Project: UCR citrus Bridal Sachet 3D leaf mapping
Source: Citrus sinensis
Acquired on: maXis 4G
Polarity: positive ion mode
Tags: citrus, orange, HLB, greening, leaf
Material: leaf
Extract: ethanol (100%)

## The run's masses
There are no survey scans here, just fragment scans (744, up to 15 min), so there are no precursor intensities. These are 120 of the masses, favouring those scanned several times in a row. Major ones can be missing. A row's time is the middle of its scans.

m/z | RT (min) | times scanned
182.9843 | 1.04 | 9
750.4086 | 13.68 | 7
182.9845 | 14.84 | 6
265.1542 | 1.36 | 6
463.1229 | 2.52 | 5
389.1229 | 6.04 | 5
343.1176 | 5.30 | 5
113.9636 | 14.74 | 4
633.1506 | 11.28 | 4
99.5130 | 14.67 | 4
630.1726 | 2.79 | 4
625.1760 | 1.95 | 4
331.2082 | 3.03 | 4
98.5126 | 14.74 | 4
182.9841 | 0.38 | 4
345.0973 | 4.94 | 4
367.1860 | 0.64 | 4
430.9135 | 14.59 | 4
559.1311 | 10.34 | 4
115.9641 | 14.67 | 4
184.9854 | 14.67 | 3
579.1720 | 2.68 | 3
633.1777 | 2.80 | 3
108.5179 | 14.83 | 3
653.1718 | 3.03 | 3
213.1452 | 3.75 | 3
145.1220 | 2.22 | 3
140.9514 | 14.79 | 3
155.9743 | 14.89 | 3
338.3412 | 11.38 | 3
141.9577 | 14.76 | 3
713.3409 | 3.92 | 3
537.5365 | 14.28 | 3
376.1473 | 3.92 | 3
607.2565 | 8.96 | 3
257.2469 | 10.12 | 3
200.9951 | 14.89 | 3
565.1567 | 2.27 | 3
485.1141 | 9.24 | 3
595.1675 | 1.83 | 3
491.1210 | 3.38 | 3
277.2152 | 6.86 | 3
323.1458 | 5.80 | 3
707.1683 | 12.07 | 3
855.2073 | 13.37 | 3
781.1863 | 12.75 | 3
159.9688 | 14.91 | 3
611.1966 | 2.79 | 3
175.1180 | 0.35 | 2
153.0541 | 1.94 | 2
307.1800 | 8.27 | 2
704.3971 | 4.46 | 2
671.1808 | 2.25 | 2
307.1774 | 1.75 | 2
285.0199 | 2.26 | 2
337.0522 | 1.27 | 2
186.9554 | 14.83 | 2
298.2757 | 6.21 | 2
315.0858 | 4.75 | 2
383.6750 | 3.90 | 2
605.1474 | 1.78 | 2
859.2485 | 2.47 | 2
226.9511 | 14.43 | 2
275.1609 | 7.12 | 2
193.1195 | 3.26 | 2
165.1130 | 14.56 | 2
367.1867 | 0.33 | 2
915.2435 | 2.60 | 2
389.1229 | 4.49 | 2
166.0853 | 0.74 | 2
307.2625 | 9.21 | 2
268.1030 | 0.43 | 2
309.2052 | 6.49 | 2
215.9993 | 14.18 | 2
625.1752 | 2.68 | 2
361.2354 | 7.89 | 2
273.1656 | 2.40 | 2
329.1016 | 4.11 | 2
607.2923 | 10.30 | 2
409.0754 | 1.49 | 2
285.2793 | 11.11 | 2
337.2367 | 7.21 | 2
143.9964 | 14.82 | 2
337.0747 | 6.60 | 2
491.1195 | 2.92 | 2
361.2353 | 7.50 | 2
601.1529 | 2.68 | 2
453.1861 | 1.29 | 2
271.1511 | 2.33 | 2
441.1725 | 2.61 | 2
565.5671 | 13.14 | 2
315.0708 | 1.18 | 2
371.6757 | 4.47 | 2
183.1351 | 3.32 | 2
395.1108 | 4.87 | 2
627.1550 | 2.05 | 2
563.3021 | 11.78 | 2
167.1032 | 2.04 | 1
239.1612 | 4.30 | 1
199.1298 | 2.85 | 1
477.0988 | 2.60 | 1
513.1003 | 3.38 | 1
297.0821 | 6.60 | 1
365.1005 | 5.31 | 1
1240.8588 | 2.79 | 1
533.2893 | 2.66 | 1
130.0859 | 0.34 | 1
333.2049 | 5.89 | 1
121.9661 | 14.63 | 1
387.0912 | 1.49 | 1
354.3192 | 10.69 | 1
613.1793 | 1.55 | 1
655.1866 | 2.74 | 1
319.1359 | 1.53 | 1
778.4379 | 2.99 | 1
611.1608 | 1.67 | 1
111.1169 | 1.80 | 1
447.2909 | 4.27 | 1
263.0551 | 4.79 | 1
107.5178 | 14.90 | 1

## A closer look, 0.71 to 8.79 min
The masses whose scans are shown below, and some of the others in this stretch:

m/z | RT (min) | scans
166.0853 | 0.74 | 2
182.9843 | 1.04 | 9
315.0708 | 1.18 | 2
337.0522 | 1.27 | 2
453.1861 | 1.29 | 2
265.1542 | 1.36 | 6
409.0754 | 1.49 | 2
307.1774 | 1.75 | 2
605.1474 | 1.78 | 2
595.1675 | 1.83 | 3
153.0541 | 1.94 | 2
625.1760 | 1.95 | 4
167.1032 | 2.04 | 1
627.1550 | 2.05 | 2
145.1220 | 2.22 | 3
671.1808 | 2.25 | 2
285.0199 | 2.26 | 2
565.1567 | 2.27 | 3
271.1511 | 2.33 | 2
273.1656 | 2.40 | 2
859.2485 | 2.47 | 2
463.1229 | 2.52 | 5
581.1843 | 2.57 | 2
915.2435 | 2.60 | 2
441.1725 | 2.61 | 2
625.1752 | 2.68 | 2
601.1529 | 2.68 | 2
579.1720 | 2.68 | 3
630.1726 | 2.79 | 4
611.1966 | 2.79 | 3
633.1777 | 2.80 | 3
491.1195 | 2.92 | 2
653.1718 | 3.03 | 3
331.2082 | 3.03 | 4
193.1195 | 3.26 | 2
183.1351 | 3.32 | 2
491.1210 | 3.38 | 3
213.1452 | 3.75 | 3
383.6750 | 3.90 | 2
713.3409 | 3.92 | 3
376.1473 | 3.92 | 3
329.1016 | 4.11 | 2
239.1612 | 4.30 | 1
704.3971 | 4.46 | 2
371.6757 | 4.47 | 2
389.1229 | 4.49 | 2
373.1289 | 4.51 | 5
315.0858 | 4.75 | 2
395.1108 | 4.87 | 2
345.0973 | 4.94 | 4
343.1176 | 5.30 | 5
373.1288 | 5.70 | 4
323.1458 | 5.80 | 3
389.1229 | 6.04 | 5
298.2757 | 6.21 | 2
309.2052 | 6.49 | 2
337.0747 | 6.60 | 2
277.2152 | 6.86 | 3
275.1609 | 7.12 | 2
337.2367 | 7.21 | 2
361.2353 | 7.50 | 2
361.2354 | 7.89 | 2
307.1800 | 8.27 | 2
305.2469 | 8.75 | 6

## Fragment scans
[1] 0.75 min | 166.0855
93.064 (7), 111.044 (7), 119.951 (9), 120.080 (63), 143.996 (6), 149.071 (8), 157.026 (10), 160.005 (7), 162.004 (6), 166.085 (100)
C9H12NO2+; most likely C9H11NO2 as [M+H]+. No structure assigned. Estimated probability 0.90.
Assigned peaks: 111.044 C6H7O2+ (C3H5N lost); 120.080 C8H10N+ (CH2O2 lost); 166.085 C9H12NO2+ precursor

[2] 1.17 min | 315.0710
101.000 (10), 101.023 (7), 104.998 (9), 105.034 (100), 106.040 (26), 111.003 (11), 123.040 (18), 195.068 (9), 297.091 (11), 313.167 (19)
Ion formula C13H15O9+; adduct and structure open. Another ion of the same compound would help confirm this. Estimated probability 0.96.
Assigned peaks: 101.023 C4H5O3+; 105.034 C7H5O+

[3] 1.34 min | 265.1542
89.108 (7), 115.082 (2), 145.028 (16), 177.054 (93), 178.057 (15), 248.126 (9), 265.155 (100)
C14H20N2O3, seen as [M+H]+. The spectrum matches Feruloylputrescine, COc1cc(C=CC(=O)NCCCCN)ccc1O (MSI level 2).
Assigned peaks: 89.108 C4H13N2+ (*NCCCCN); 145.028 C9H5O2+; 177.054 C10H9O3+ feruloyl acylium; 248.126 C14H18NO3+ (NH3 lost); 265.155 C14H21N2O3+ precursor

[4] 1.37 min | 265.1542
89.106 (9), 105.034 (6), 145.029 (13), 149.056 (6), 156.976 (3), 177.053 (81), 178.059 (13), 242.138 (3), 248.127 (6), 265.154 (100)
Feruloylputrescine, COc1cc(C=CC(=O)NCCCCN)ccc1O; C14H20N2O3, [M+H]+. No standard was run. Estimated probability 0.95.
Assigned peaks: 89.106 C4H13N2+ (*NCCCCN); 105.034 C7H5O+; 145.029 C9H5O2+; 177.053 C10H9O3+ feruloyl acylium; 248.127 C14H18NO3+ (NH3 lost); 265.154 C14H21N2O3+ precursor
Structure candidates for C14H20N2O3 [M+H]+, most likely first: Feruloylputrescine, COc1cc(C=CC(=O)NCCCCN)ccc1O, p=0.95; none of these, p=0.05

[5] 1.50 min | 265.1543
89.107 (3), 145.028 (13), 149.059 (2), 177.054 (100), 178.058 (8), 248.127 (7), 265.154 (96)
Feruloylputrescine, COc1cc(C=CC(=O)NCCCCN)ccc1O; C14H20N2O3, [M+H]+. No standard was run. Estimated probability 0.99.
Assigned peaks: 145.028 C9H5O2+; 177.054 C10H9O3+ feruloyl acylium; 248.127 C14H18NO3+ (NH3 lost); 265.154 C14H21N2O3+ precursor
Structure candidates for C14H20N2O3 [M+H]+, most likely first: Feruloylputrescine, COc1cc(C=CC(=O)NCCCCN)ccc1O, p=0.99; none of these, p=0.01

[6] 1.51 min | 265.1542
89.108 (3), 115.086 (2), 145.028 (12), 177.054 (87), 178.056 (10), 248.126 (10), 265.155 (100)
Level 2: Feruloylputrescine | C14H20N2O3 | [M+H]+ | COc1cc(C=CC(=O)NCCCCN)ccc1O.
Assigned peaks: 89.108 C4H13N2+ (*NCCCCN); 115.086 C5H11N2O+ (*C(=O)NCCCCN); 145.028 C9H5O2+; 177.054 C10H9O3+ feruloyl acylium; 248.126 C14H18NO3+ (NH3 lost); 265.155 C14H21N2O3+ precursor

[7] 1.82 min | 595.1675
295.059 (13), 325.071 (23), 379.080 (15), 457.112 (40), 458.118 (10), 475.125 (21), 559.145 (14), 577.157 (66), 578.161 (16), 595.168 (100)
[M+H]+ of C27H30O15. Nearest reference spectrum Vicenin 2, Oc1ccc(-c2cc(=O)c3c(O)c(C4OC(CO)C(O)C(O)C4O)c(O)c(C4OC(CO)C(O)C(O)C4O)c3o2)cc1; the fit is partial, so an isomer is as likely.
Assigned peaks: 295.059 C17H11O5+; 325.071 C18H13O6+; 457.112 C23H21O10+; 475.125 C23H23O11+; 559.145 C27H27O13+ (2 H2O lost); 577.157 C27H29O14+ (H2O lost); 595.168 C27H31O15+ precursor

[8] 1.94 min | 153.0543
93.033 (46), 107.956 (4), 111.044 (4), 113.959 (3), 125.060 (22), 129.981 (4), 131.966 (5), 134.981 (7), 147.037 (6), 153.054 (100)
C8H9O3+; most likely C8H8O3 as [M+H]+. No structure assigned. Estimated probability 0.97.
Assigned peaks: 93.033 C6H5O+ (C2H4O2 lost); 111.044 C6H7O2+ (C2H2O lost); 125.060 C7H9O2+ (CO lost); 153.054 C8H9O3+ precursor
Structure candidates for C8H8O3 [M+H]+, most likely first: Vanillin, COc1cc(C=O)ccc1O, p=0.30; (4-oxocyclohexa-2,5-dien-1-yl) acetate, CC(=O)OC1C=CC(=O)C=C1, p=0.06; 4-acetyl-4-hydroxycyclohexa-2,5-dien-1-one, CC(=O)C1(O)C=CC(=O)C=C1, p=0.04; none of these, p=0.60

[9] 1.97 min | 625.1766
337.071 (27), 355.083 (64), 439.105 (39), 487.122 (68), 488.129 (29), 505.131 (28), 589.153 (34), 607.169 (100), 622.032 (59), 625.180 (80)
Ion formula C28H33O16+; adduct and structure open. Estimated probability 0.99.
Assigned peaks: 337.071 C19H13O6+; 439.105 C16H23O14+; 487.122 C24H23O11+; 505.131 C24H25O12+; 589.153 C28H29O14+ (2 H2O lost); 607.169 C28H31O15+ (H2O lost); 625.180 C28H33O16+ precursor

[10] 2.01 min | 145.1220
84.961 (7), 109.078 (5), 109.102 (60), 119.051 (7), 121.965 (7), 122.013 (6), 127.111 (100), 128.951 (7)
C8H17O2+; most likely C8H16O2 as [M+H]+. No structure assigned. Estimated probability 0.97.
Assigned peaks: 109.102 C8H13+ (2 H2O lost); 127.111 C8H15O+ (H2O lost)

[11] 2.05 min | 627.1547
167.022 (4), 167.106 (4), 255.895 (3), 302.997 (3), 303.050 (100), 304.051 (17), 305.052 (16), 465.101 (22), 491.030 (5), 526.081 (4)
C27H31O17+; most likely C27H30O17 as [M+H]+. No structure assigned. Estimated probability 0.90.
Assigned peaks: 303.050 C15H11O7+; 465.101 C21H21O12+; 491.030 C17H15O17+
Structure candidates for C27H30O17 [M+H]+, most likely first: q-Gal-glu, O=c1c(OC2OC(CO)C(O)C(O)C2O)c(-c2ccc(O)c(O)c2)oc2cc(OC3OC(CO)C(O)C(O)C3O)cc(O)c12, p=0.41; Quercetin-3,4'-O-di-beta-glucoside, O=c1c(OC2OC(CO)C(O)C(O)C2O)c(-c2ccc(OC3OC(CO)C(O)C(O)C3O)c(O)c2)oc2cc(O)cc(O)c12, p=0.08; Linocinamarin, O=c1c(OC2OC(CO)C(O)C(O)C2O)c(-c2ccc(O)cc2)oc2c(OC3OC(CO)C(O)C(O)C3O)c(O)cc(O)c12, p=0.07; Quercetin 3-gentiobioside, O=c1c(OC2OC(COC3OC(CO)C(O)C(O)C3O)C(O)C(O)C2O)c(-c2ccc(O)c(O)c2)oc2cc(O)cc(O)c12, p=0.04; none of these, p=0.40

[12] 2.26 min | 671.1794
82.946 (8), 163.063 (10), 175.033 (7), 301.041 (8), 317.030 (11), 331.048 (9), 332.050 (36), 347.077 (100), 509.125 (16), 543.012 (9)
C29H35O18+; most likely C29H34O18 as [M+H]+. No structure assigned. Estimated probability 0.83.
Assigned peaks: 301.041 C8H13O12+; 317.030 C15H9O8+; 331.048 C9H15O13+; 347.077 C17H15O8+; 509.125 C23H25O13+

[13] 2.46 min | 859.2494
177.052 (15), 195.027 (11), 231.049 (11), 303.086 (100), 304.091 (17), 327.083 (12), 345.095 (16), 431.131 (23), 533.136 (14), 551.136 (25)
C37H47O23+; most likely C37H46O23 as [M+H]+. No structure assigned. Estimated probability 0.91. Class: Flavonoids.
Assigned peaks: 195.027 C9H7O5+; 231.049 C9H11O7+; 303.086 C16H15O6+; 327.083 C18H15O6+; 345.095 C18H17O7+; 431.131 C22H23O9+; 533.136 C18H29O18+; 551.136 C25H27O14+

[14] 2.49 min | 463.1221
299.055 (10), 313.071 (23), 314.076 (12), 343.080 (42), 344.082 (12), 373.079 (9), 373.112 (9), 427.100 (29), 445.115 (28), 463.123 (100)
Ion formula C22H23O11+; adduct and structure open. Estimated probability 0.99.
Assigned peaks: 299.055 C16H11O6+; 313.071 C17H13O6+; 343.080 C18H15O7+; 427.100 C22H19O9+ (2 H2O lost); 445.115 C22H21O10+ (H2O lost); 463.123 C22H23O11+ precursor

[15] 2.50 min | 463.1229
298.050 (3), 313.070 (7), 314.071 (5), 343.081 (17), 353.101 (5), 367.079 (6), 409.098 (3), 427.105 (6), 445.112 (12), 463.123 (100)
Ion formula C22H23O11+; adduct and structure open. Estimated probability 0.98.
Assigned peaks: 313.070 C17H13O6+; 343.081 C18H15O7+; 353.101 C20H17O6+; 367.079 C20H15O7+; 445.112 C22H21O10+ (H2O lost); 463.123 C22H23O11+ precursor

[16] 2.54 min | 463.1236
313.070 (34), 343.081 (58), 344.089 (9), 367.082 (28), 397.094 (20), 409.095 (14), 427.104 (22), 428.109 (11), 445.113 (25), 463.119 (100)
Ion formula C22H23O11+; adduct and structure open. Estimated probability 1.00.
Assigned peaks: 313.070 C17H13O6+; 343.081 C18H15O7+; 367.082 C20H15O7+; 397.094 C21H17O8+; 427.104 C22H19O9+ (2 H2O lost); 445.113 C22H21O10+ (H2O lost); 463.119 C22H23O11+ precursor

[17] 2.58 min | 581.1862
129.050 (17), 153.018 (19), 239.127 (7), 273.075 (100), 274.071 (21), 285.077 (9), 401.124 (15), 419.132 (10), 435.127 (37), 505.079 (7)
Ion formula C27H33O14+; adduct and structure open. Estimated probability 1.00.
Assigned peaks: 153.018 C7H5O4+; 239.127 C13H19O4+; 273.075 C15H13O5+; 285.077 C16H13O5+; 401.124 C21H21O8+; 419.132 C21H23O9+; 435.127 C21H23O10+
Structure candidates for C27H32O14 [M+H]+, most likely first: Naringenin-7-O-rutinoside, CC1OC(OCC2OC(Oc3cc(O)c4c(c3)OC(c3ccc(O)cc3)CC4=O)C(O)C(O)C2O)C(O)C(O)C1O, p=0.10; CC1OC(Oc2cc(O)c3c(c2)OC(c2ccc(O)cc2)CC3=O)C(OC2OC(CO)C(O)C(O)C2O)C(O)C1O, p=0.03; none of these, p=0.87

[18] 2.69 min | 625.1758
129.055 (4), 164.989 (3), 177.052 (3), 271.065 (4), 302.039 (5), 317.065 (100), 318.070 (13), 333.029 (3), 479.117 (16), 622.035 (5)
Level 3: C28H32O16 | [M+H]+ | isorhamnetin-3-O-rutinoside or isomer | COc1cc(-c2oc3cc(O)cc(O)c3c(=O)c2OC2OC(COC3OC(C)C(O)C(O)C3O)C(O)C(O)C2O)ccc1O Alternative with the same formula: Isorhamnetin 3-O-neohesperidoside (COc1cc(-c2oc3cc(O)cc(O)c3c(=O)c2OC2OC(CO)C(O)C(O)C2OC2OC(C)C(O)C(O)C2O)ccc1O).
Assigned peaks: 129.055 C6H9O3+; 317.065 C16H13O7+; 479.117 C22H23O12+

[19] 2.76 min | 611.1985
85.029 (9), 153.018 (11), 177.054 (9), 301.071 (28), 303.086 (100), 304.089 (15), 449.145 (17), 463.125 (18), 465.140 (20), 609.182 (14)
Formula C28H34O15, ion [M+H]+. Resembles Hesperidin (COc1ccc(C2CC(=O)c3c(O)cc(OC4OC(COC5OC(C)C(O)C(O)C5O)C(O)C(O)C4O)cc3O2)cc1O) but not peak for peak; possibly an isomer. Alternative with the same formula: Neohesperidin (COc1ccc(C2CC(=O)c3c(O)cc(OC4OC(CO)C(O)C(O)C4OC4OC(C)C(O)C(O)C4O)cc3O2)cc1O).
Assigned peaks: 85.029 C4H5O2+; 153.018 C7H5O4+; 177.054 C10H9O3+; 303.086 C16H15O6+; 449.145 C22H25O10+; 465.140 C22H25O11+

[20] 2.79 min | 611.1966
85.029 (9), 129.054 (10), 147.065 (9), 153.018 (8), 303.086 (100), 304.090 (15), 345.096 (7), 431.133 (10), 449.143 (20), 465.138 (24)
Hesperidin, C28H34O15, [M+H]+, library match (level 2). SMILES COc1ccc(C2CC(=O)c3c(O)cc(OC4OC(COC5OC(C)C(O)C(O)C5O)C(O)C(O)C4O)cc3O2)cc1O The spectrum does not separate it from Neohesperidin (COc1ccc(C2CC(=O)c3c(O)cc(OC4OC(CO)C(O)C(O)C4OC4OC(C)C(O)C(O)C4O)cc3O2)cc1O).
Assigned peaks: 85.029 C4H5O2+; 129.054 C6H9O3+; 147.065 C6H11O4+; 153.018 C7H5O4+; 303.086 C16H15O6+; 345.096 C18H17O7+; 431.133 C22H23O9+; 449.143 C22H25O10+; 465.138 C22H25O11+

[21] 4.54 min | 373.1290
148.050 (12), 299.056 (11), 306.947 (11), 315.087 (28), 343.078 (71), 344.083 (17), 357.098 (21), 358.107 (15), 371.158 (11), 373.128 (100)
Ion formula C20H21O7+; adduct and structure open. Estimated probability 0.93.
Assigned peaks: 299.056 C16H11O6+ (C4H10O lost); 315.087 C17H15O6+ (C3H6O lost); 343.078 C18H15O7+ (C2H6 lost); 357.098 C19H17O7+ (CH4 lost); 373.128 C20H21O7+ precursor
Structure candidates for C20H20O7 [M+H]+, most likely first: Sinensetin, COc1ccc(-c2cc(=O)c3c(OC)c(OC)c(OC)cc3o2)cc1OC, p=0.06; Tangeritin, COc1ccc(-c2cc(=O)c3c(OC)c(OC)c(OC)c(OC)c3o2)cc1, p=0.04; Auranetin, COc1ccc(-c2oc3c(OC)c(OC)c(OC)cc3c(=O)c2OC)cc1, p=0.03; none of these, p=0.87

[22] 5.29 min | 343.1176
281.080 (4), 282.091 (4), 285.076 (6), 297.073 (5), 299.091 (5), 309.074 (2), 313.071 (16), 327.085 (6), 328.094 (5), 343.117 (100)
Neutral formula C19H18O6 ([M+H]+); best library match Scutellarein tetramethyl ether, SMILES COc1ccc(-c2cc(=O)c3c(OC)c(OC)c(OC)cc3o2)cc1.
Assigned peaks: 281.080 C17H13O4+ (C2H6O2 lost); 285.076 C16H13O5+ (C3H6O lost); 297.073 C17H13O5+ (C2H6O lost); 299.091 C17H15O5+ (C2H4O lost); 309.074 C18H13O5+; 313.071 C17H13O6+ (C2H6 lost); 327.085 C18H15O6+ (CH4 lost); 343.117 C19H19O6+ precursor

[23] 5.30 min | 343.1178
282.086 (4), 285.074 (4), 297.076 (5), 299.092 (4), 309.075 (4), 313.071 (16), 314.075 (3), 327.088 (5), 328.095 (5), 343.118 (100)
Putatively Scutellarein tetramethyl ether (C19H18O6, [M+H]+): COc1ccc(-c2cc(=O)c3c(OC)c(OC)c(OC)cc3o2)cc1.
Assigned peaks: 285.074 C16H13O5+ (C3H6O lost); 297.076 C17H13O5+ (C2H6O lost); 299.092 C17H15O5+ (C2H4O lost); 309.075 C18H13O5+; 313.071 C17H13O6+ (C2H6 lost); 327.088 C18H15O6+ (CH4 lost); 343.118 C19H19O6+ precursor

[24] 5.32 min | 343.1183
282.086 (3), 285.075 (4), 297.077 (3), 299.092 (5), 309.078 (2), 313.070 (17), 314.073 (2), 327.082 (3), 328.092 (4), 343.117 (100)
C19H18O6, [M+H]+: Scutellarein tetramethyl ether or an isomer (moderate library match). COc1ccc(-c2cc(=O)c3c(OC)c(OC)c(OC)cc3o2)cc1 The spectrum does not separate it from 7,3',4',5'-tetramethoxyflavone (COc1ccc2c(=O)cc(-c3cc(OC)c(OC)c(OC)c3)oc2c1).
Assigned peaks: 285.075 C16H13O5+ (C3H6O lost); 297.077 C17H13O5+ (C2H6O lost); 299.092 C17H15O5+ (C2H4O lost); 313.070 C17H13O6+ (C2H6 lost); 327.082 C18H15O6+ (CH4 lost); 343.117 C19H19O6+ precursor

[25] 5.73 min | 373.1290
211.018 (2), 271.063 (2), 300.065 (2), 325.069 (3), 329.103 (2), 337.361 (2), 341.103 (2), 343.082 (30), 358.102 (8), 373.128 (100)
C20H21O7+; most likely C20H20O7 as [M+H]+. No structure assigned. Estimated probability 0.96.
Assigned peaks: 325.069 C18H13O6+; 329.103 C18H17O6+ (C2H4O lost); 341.103 C19H17O6+ (CH4O lost); 343.082 C18H15O7+ (C2H6 lost); 373.128 C20H21O7+ precursor
Structure candidates for C20H20O7 [M+H]+, most likely first: Tangeritin, COc1ccc(-c2cc(=O)c3c(OC)c(OC)c(OC)c(OC)c3o2)cc1, p=0.26; Auranetin, COc1ccc(-c2oc3c(OC)c(OC)c(OC)cc3c(=O)c2OC)cc1, p=0.04; none of these, p=0.70

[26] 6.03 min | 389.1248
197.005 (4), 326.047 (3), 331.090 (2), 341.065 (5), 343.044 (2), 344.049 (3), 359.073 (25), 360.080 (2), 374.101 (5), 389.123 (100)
5-Demethylnobiletin, COc1ccc(-c2cc(=O)c3c(O)c(OC)c(OC)c(OC)c3o2)cc1OC or a close isomer (C20H20O8, [M+H]+). Estimated probability 0.95.
Assigned peaks: 341.065 C18H13O7+; 359.073 C18H15O8+ (C2H6 lost); 389.123 C20H21O8+ precursor
Structure candidates for C20H20O8 [M+H]+, most likely first: 5-Demethylnobiletin, COc1ccc(-c2cc(=O)c3c(O)c(OC)c(OC)c(OC)c3o2)cc1OC, p=0.41; UNII-8YB4C23QVN, COc1ccc(-c2cc(=O)c3c(OC)c(OC)c(O)c(OC)c3o2)cc1OC, p=0.07; none of these, p=0.52

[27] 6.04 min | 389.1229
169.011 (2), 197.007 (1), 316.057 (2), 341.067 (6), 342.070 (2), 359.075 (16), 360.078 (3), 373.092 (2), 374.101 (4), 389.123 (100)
Level 2: 5-Demethylnobiletin | C20H20O8 | [M+H]+ | COc1ccc(-c2cc(=O)c3c(O)c(OC)c(OC)c(OC)c3o2)cc1OC.
Assigned peaks: 169.011 C7H5O5+; 197.007 C8H5O6+; 341.067 C18H13O7+; 359.075 C18H15O8+ (C2H6 lost); 373.092 C19H17O8+ (CH4 lost); 389.123 C20H21O8+ precursor

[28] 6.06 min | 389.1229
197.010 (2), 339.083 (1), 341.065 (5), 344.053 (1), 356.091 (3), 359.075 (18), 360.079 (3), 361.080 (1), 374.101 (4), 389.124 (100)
Formula C20H20O8, ion [M+H]+. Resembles 5-Demethylnobiletin (COc1ccc(-c2cc(=O)c3c(O)c(OC)c(OC)c(OC)c3o2)cc1OC) but not peak for peak; possibly an isomer.
Assigned peaks: 339.083 C19H15O6+; 341.065 C18H13O7+; 359.075 C18H15O8+ (C2H6 lost); 389.124 C20H21O8+ precursor

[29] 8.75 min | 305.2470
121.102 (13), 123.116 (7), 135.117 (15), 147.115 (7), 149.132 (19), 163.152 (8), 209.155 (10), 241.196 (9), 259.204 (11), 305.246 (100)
Ion formula C20H33O2+; adduct and structure open. Estimated probability 0.99.
Assigned peaks: 121.102 C9H13+; 123.116 C9H15+; 135.117 C10H15+; 147.115 C11H15+; 149.132 C11H17+; 241.196 C18H25+; 259.204 C18H27O+ (C2H6O lost); 305.246 C20H33O2+ precursor

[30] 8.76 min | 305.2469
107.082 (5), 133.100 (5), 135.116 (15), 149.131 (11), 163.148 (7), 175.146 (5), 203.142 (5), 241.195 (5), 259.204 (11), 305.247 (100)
Ion formula C20H33O2+; adduct and structure open. Estimated probability 0.99.
Assigned peaks: 133.100 C10H13+; 135.116 C10H15+; 149.131 C11H17+; 163.148 C12H19+; 175.146 C13H19+; 203.142 C14H19O+; 241.195 C18H25+; 259.204 C18H27O+ (C2H6O lost); 305.247 C20H33O2+ precursor

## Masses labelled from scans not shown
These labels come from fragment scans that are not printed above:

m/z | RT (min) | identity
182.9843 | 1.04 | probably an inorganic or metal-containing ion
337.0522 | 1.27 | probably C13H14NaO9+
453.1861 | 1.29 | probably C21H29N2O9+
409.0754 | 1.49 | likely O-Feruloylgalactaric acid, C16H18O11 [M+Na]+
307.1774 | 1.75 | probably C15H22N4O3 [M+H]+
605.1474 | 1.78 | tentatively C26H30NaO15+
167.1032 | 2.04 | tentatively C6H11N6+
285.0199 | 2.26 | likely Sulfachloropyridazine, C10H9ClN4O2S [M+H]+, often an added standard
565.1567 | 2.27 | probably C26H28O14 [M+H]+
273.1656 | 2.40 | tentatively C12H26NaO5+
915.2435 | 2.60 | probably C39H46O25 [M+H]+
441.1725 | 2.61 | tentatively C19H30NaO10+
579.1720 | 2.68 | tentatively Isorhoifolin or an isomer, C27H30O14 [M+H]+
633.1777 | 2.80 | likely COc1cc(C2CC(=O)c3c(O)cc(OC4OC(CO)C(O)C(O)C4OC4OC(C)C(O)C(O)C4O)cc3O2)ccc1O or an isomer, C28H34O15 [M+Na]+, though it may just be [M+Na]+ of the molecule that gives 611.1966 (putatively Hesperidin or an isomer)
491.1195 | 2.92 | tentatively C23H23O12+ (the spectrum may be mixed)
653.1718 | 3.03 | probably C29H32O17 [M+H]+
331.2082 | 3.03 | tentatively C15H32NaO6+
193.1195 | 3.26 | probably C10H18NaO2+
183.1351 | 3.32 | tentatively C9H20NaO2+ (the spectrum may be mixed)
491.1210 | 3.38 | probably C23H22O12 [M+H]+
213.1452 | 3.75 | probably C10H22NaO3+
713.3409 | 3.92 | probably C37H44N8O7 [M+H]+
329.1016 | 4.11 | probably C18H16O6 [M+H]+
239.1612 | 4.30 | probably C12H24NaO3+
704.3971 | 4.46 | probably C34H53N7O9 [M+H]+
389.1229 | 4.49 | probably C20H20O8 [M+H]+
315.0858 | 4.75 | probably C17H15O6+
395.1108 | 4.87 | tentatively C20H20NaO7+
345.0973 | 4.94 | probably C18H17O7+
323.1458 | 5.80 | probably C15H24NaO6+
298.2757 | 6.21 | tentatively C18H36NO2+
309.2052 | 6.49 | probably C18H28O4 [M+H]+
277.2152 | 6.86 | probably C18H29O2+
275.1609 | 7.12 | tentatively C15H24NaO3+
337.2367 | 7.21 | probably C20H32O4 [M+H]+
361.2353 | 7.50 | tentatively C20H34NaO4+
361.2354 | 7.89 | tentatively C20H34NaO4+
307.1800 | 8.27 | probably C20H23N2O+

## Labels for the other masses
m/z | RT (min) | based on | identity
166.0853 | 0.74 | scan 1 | probably C9H11NO2 [M+H]+
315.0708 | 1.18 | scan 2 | probably C13H15O9+
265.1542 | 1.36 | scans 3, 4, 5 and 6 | putatively Feruloylputrescine, C14H20N2O3 [M+H]+
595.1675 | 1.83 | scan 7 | tentatively Vicenin 2 or an isomer, C27H30O15 [M+H]+
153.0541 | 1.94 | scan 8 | probably C8H8O3 [M+H]+
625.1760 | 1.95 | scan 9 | C28H33O16+
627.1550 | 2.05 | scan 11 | probably C27H30O17 [M+H]+
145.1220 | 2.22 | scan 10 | probably C8H16O2 [M+H]+
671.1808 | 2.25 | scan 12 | probably C29H34O18 [M+H]+
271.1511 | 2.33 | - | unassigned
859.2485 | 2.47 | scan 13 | probably C37H46O23 [M+H]+
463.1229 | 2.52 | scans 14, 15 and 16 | C22H23O11+
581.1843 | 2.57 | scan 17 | C27H33O14+
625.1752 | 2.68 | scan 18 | tentatively isorhamnetin-3-O-rutinoside or an isomer, C28H32O16 [M+H]+
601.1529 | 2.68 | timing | probably [M+Na]+ of the molecule that gives 579.1720 (tentatively Isorhoifolin or an isomer)
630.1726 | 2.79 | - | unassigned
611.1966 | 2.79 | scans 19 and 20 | putatively Hesperidin or an isomer, C28H34O15 [M+H]+
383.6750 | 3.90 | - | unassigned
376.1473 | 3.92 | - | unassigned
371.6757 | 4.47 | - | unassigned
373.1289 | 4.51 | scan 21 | C20H21O7+
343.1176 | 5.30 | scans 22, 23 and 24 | putatively Scutellarein tetramethyl ether, C19H18O6 [M+H]+
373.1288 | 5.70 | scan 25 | probably C20H20O7 [M+H]+
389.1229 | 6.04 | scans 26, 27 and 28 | 5-Demethylnobiletin or an isomer, C20H20O8 [M+H]+
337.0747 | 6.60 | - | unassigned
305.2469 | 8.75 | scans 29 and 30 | C20H33O2+

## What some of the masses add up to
- At 2.68 min, 2 masses probably come from one molecule, tentatively Isorhoifolin or an isomer (C27H30O14): 579.1720 [M+H]+ and 601.1529 [M+Na]+.